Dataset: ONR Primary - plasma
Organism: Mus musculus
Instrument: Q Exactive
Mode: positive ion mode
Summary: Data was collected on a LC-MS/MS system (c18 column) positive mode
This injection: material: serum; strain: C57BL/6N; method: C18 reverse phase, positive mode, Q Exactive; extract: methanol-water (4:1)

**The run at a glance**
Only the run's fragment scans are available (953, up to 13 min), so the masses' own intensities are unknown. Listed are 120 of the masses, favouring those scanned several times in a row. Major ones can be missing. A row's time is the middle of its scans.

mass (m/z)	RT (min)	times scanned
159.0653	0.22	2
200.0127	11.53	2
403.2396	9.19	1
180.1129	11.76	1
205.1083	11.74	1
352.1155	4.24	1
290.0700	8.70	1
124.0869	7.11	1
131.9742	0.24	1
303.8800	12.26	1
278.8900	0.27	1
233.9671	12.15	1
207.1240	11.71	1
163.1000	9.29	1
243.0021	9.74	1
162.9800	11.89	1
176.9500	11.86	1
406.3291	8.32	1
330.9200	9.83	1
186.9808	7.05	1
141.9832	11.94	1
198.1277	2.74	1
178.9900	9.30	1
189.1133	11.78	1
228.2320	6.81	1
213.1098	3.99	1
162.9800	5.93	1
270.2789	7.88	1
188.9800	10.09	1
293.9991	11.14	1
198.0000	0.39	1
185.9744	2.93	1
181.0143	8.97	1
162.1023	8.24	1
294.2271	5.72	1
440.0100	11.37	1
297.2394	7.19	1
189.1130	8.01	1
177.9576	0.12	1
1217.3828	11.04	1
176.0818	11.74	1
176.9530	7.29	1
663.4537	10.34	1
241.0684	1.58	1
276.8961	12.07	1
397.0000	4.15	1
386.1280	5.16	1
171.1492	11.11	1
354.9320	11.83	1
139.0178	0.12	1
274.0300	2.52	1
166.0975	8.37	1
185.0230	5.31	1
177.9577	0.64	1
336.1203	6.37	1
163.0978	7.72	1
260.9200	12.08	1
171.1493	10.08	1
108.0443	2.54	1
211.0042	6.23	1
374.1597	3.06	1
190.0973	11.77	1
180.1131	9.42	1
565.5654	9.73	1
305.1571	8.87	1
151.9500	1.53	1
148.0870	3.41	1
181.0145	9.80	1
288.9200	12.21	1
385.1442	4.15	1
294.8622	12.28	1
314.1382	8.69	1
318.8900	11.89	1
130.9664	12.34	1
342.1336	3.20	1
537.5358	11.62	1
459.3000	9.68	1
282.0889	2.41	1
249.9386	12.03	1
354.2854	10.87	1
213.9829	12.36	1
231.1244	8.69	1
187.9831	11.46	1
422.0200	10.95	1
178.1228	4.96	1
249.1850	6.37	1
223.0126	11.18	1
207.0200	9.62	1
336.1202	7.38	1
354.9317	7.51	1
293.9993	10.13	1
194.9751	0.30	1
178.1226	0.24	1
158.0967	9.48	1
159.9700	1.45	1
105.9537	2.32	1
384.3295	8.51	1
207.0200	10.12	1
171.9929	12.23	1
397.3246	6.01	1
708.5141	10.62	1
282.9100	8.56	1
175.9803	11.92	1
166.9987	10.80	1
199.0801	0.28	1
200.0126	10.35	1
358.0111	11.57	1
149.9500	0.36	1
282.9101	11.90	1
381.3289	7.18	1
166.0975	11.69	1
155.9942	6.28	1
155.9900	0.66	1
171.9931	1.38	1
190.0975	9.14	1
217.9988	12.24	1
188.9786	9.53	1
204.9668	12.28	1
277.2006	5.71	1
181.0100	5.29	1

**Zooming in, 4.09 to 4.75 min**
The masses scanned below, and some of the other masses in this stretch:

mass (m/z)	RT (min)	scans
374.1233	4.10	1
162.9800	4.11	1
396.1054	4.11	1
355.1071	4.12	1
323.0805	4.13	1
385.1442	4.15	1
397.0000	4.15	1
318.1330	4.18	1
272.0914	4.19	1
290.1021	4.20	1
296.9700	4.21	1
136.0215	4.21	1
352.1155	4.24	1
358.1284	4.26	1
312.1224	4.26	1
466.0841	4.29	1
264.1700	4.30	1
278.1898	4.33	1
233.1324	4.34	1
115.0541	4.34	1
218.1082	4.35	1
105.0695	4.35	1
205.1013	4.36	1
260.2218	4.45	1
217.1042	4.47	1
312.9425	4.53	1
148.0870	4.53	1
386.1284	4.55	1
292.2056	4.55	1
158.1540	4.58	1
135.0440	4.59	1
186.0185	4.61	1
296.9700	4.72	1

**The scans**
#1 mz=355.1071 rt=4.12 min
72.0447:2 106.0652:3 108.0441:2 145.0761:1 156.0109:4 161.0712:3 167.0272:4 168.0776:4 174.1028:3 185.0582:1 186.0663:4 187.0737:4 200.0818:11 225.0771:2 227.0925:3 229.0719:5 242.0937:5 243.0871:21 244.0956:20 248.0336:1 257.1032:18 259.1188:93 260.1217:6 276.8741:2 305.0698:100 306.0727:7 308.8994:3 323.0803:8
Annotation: Ion C14H19N4O5S+, likely [M+H]+ of C14H18N4O5S; structure open.
Assigned peaks: 156.0109: C6H6NO2S+; 168.0776: C7H10N3O2+; 186.0663: C10H8N3O+; 200.0818: C11H10N3O+; 229.0719: C11H9N4O2+; 242.0937: C13H12N3O2+; 243.0871: C12H11N4O2+; 244.0956: C12H12N4O2+•; 257.1032: C13H13N4O2+; 259.1188: C13H15N4O2+ (loss of CH4O3S); 305.0698: C13H13N4O3S+; 323.0803: C13H15N4O4S+ (loss of CH4O)

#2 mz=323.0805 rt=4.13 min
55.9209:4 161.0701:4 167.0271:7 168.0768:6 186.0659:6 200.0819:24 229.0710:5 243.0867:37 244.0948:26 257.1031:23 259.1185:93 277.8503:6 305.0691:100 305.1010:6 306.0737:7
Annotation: Ion C13H15N4O4S+, likely [M+H]+ of C13H14N4O4S; structure open.
Assigned peaks: 161.0701: C9H9N2O+; 167.0271: C7H7N2OS+; 168.0768: C7H10N3O2+; 186.0659: C10H8N3O+; 200.0819: C11H10N3O+; 229.0710: C11H9N4O2+ (loss of C2H6O2S); 243.0867: C12H11N4O2+ (loss of CH4O2S); 244.0948: C12H12N4O2+•; 257.1031: C13H13N4O2+ (loss of H2O2S); 259.1185: C13H15N4O2+ (loss of O2S); 305.0691: C13H13N4O3S+ (loss of H2O)

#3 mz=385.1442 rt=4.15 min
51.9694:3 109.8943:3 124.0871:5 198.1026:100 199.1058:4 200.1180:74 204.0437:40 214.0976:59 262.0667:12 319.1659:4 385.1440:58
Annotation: Ion C18H21N6O2S+, likely [M+H]+ of C18H20N6O2S; structure open.
Chance of each structure for C18H20N6O2S [M+H]+: Cc1cc(C)nc(Nc2ccc(S(=O)(=O)Nc3nc(C)cc(C)n3)cc2)n1 (in silico) 0.23; other 0.77
Assigned peaks: 124.0871: C6H10N3+; 200.1180: C12H14N3+; 214.0976: C12H12N3O+; 319.1659: C18H19N6+ (loss of H2O2S); 385.1440: C18H21N6O2S+ (precursor)

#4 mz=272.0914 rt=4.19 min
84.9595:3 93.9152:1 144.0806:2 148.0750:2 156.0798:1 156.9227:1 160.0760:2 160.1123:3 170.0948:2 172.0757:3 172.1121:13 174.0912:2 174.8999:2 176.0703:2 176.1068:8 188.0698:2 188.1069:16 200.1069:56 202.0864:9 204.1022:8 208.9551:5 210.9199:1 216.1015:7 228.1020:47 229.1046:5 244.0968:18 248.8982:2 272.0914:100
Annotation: The ion is C15H14NO4+.
Assigned peaks: 172.0757: C11H10NO+; 172.1121: C12H14N+ (loss of C3O4); 188.1069: C12H14NO+ (loss of C3O3); 200.1069: C13H14NO+ (loss of C2O3); 202.0864: C12H12NO2+ (loss of C3H2O2); 216.1015: C13H14NO2+ (loss of C2O2); 228.1020: C14H14NO2+ (loss of CO2); 244.0968: C14H14NO3+ (loss of CO); 272.0914: C15H14NO4+ (precursor)

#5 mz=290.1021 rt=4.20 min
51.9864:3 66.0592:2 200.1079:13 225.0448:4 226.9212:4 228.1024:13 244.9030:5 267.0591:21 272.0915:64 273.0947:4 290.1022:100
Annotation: Ion formula probably C15H16NO5+. This ion alone may not settle the call.
Assigned peaks: 200.1079: C13H14NO+ (loss of C2H2O4); 228.1024: C14H14NO2+ (loss of CH2O3); 272.0915: C15H14NO4+ (loss of H2O); 290.1022: C15H16NO5+ (precursor)

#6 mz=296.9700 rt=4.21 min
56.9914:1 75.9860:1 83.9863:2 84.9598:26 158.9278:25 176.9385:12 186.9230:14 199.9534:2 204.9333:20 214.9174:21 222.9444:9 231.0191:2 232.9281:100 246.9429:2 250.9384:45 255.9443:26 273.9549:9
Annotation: Likely inorganic or metal-containing ion.

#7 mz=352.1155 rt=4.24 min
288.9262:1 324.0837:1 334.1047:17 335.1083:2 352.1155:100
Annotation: Ion formula probably C18H19NNaO5+. This ion alone may not settle the call.
Assigned peaks: 324.0837: C16H15NNaO5+ (loss of C2H4); 334.1047: C18H17NNaO4+ (loss of H2O); 352.1155: C18H19NNaO5+ (precursor)

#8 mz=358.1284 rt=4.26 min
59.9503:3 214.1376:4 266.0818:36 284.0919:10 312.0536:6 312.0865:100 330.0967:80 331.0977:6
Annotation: Ion C19H20NO6+, likely [M+H]+ of C19H19NO6; structure open.
Chance of each structure for C19H19NO6 [M+H]+: CCOC(=O)c1cn2c(cc1=O)-c1cc3c(cc1CC2)OCC(O)CO3 0.10; other 0.90
Assigned peaks: 266.0818: C16H12NO3+ (loss of C3H8O3); 284.0919: C16H14NO4+ (loss of C3H6O2); 312.0865: C17H14NO5+ (loss of C2H6O); 330.0967: C17H16NO6+ (loss of C2H4)

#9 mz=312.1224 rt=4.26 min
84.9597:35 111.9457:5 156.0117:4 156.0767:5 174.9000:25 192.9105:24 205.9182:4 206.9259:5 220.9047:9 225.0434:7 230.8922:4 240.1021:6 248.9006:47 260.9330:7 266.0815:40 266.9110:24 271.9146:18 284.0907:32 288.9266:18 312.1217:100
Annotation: The ion is C18H18NO4+. Much of the strong signal is not assigned to this ion.

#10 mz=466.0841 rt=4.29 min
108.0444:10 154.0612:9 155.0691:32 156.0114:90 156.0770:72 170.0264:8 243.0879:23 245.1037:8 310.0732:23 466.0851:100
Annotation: [M+H]+ of C18H19N5O6S2, probably COc1cc(NS(=O)(=O)c2ccc(NS(=O)(=O)c3ccc(N)cc3)cc2)nc(OC)n1.
Chance of each structure for C18H19N5O6S2 [M+H]+: COc1cc(NS(=O)(=O)c2ccc(NS(=O)(=O)c3ccc(N)cc3)cc2)nc(OC)n1 0.74; other 0.26
Assigned peaks: 108.0444: C6H6NO+; 154.0612: C6H8N3O2+ from *Nc1cc(OC)nc(OC)n1; 155.0691: C6H9N3O2+•; 156.0114: C6H6NO2S+ from *S(=O)(=O)c1ccc(N)cc1; 156.0770: C6H10N3O2+ from *Nc1cc(OC)nc(OC)n1; 170.0264: C7H8NO2S+; 245.1037: C12H13N4O2+; 466.0851: C18H20N5O6S2+ (precursor)

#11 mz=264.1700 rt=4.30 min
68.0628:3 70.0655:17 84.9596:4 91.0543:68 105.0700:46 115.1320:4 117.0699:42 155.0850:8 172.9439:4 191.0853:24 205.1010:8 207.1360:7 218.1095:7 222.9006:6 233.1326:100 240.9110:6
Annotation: Unassigned.

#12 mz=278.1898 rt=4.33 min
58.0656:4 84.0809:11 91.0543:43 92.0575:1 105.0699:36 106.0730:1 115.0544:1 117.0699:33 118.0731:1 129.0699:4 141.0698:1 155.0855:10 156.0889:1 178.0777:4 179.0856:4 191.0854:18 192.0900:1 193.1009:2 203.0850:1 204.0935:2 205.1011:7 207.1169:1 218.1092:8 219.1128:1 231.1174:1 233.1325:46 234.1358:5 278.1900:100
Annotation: C20H23N, seen as [M+H]+. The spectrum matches Amitriptyline, CN(C)CCC=C1c2ccccc2CCc2ccccc21 (MSI level 2).
Assigned peaks: 58.0656: C3H8N+ dimethyliminium; 84.0809: C5H10N+; 91.0543: C7H7+ benzyl/tropylium; 105.0699: C8H9+; 115.0544: C9H7+; 117.0699: C9H9+; 129.0699: C10H9+; 141.0698: C11H9+; 155.0855: C12H11+; 179.0856: C14H11+ (loss of C6H13N); 191.0854: C15H11+ (loss of C5H13N); 193.1009: C15H13+ (loss of C5H11N); 205.1011: C16H13+ from *C=C1c2ccccc2CCc2ccccc21; 207.1169: C16H15+ from *C=C1c2ccccc2CCc2ccccc21; 218.1092: C17H14+•; 233.1325: C18H17+ (loss of C2H7N); 278.1900: C20H24N+ (precursor)

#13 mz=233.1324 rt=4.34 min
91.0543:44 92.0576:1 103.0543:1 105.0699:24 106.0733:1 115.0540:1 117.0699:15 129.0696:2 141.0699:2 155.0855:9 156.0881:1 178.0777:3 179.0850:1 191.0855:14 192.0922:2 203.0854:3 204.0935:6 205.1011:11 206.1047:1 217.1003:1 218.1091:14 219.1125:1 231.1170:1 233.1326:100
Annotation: The ion is C18H17+.
Assigned peaks: 91.0543: C7H7+; 105.0699: C8H9+; 117.0699: C9H9+; 129.0696: C10H9+; 155.0855: C12H11+ (loss of C6H6); 191.0855: C15H11+ (loss of C3H6); 203.0854: C16H11+ (loss of C2H6); 204.0935: C16H12+•; 205.1011: C16H13+ (loss of C2H4); 218.1091: C17H14+•; 233.1326: C18H17+ (precursor)

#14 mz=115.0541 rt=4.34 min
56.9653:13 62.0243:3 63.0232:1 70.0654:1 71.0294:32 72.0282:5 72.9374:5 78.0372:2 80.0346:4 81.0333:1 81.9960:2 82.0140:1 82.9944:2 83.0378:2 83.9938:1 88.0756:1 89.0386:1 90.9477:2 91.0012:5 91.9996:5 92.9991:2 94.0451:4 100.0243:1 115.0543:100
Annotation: Ion formula probably C9H7+. This spectrum alone may not be enough to confirm it.

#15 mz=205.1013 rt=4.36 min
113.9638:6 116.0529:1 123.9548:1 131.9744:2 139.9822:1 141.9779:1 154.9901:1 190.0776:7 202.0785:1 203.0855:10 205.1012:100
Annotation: Ion formula probably C16H13+.

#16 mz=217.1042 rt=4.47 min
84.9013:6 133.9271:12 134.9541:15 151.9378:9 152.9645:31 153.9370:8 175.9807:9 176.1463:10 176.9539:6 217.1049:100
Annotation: Ion formula probably C14H17S+. This ion alone may not settle the call.

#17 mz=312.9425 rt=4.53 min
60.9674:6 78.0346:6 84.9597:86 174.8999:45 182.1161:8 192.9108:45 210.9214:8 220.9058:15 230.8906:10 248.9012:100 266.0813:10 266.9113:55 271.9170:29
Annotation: Likely inorganic or metal-containing ion.

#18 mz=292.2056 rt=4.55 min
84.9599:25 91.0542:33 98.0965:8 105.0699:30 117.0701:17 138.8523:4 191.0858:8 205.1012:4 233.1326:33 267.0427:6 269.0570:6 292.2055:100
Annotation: Ion C21H26N+, likely [M+H]+ of C21H25N; structure open. Class: Dibenzocycloheptenes.
Chance of each structure: CC(C)NCCC=C1c2ccccc2CCc2ccccc21 as [M+H]+ 0.34; CCN(C)CCC=C1c2ccccc2CCc2ccccc21 as [M+H]+ 0.33; C[N+](C)(C)CCC=C1c2ccccc2CCc2ccccc21 as [M]+ 0.07; other 0.26
Assigned peaks: 91.0542: C7H7+; 98.0965: C6H12N+; 105.0699: C8H9+; 117.0701: C9H9+; 191.0858: C15H11+; 205.1012: C16H13+ (loss of C5H13N); 233.1326: C18H17+ (loss of C3H9N); 292.2055: C21H26N+ (precursor)

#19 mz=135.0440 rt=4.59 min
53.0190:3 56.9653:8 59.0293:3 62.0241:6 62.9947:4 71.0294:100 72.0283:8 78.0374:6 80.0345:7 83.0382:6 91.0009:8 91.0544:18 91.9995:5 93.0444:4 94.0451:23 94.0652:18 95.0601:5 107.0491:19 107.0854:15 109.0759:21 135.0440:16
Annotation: Ion formula probably C8H7O2+. Possibly formed in the source. Much of the strong signal is not assigned to this ion.

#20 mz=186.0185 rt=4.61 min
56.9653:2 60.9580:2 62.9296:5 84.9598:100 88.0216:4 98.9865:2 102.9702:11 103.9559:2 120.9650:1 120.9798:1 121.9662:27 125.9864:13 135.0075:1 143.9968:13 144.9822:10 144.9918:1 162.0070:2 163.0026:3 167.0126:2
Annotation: Reads as calcium adduct ion (CaC4H8N3O3+).

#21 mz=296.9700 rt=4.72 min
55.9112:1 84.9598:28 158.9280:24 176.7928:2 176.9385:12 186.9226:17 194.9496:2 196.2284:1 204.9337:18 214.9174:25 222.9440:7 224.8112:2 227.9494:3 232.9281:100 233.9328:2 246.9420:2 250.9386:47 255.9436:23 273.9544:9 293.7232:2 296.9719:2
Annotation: Likely inorganic or metal-containing ion.

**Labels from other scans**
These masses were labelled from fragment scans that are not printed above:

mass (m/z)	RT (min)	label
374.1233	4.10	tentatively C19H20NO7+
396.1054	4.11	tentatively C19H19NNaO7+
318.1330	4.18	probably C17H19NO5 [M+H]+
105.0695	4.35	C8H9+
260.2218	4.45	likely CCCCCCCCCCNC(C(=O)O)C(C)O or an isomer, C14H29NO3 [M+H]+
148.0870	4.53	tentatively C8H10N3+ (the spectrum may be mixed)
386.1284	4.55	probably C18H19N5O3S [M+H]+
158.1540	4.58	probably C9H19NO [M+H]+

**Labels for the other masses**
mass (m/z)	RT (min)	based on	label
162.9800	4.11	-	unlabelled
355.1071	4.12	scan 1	probably C14H18N4O5S [M+H]+
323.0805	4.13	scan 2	probably C13H14N4O4S [M+H]+
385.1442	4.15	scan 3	probably C18H20N6O2S [M+H]+
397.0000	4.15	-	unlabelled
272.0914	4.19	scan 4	C15H14NO4+
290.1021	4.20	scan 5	tentatively C15H16NO5+
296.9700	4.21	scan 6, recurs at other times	probably an inorganic or metal-containing ion (perhaps background, or a peak's tail)
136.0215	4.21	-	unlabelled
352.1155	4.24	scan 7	tentatively C18H19NNaO5+
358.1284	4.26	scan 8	probably C19H19NO6 [M+H]+
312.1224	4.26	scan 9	probably C18H18NO4+ (the spectrum may be mixed)
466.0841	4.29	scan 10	likely COc1cc(NS(=O)(=O)c2ccc(NS(=O)(=O)c3ccc(N)cc3)cc2)nc(OC)n1, C18H19N5O6S2 [M+H]+, often an added standard
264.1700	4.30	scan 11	unlabelled
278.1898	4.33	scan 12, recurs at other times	putatively Amitriptyline, C20H23N [M+H]+ (perhaps background, or a peak's tail)
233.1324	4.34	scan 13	C18H17+
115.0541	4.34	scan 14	tentatively C9H7+
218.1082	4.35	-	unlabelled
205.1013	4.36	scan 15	tentatively C16H13+
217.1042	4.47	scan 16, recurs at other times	tentatively C14H17S+ (perhaps background, or a peak's tail)
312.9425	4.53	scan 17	probably an inorganic or metal-containing ion
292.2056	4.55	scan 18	probably C21H25N [M+H]+
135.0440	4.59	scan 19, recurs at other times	tentatively C8H7O2+ (the spectrum may be mixed) (perhaps background, or a peak's tail)
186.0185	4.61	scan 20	probably a calcium adduct ion
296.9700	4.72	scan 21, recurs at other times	probably an inorganic or metal-containing ion (perhaps background, or a peak's tail)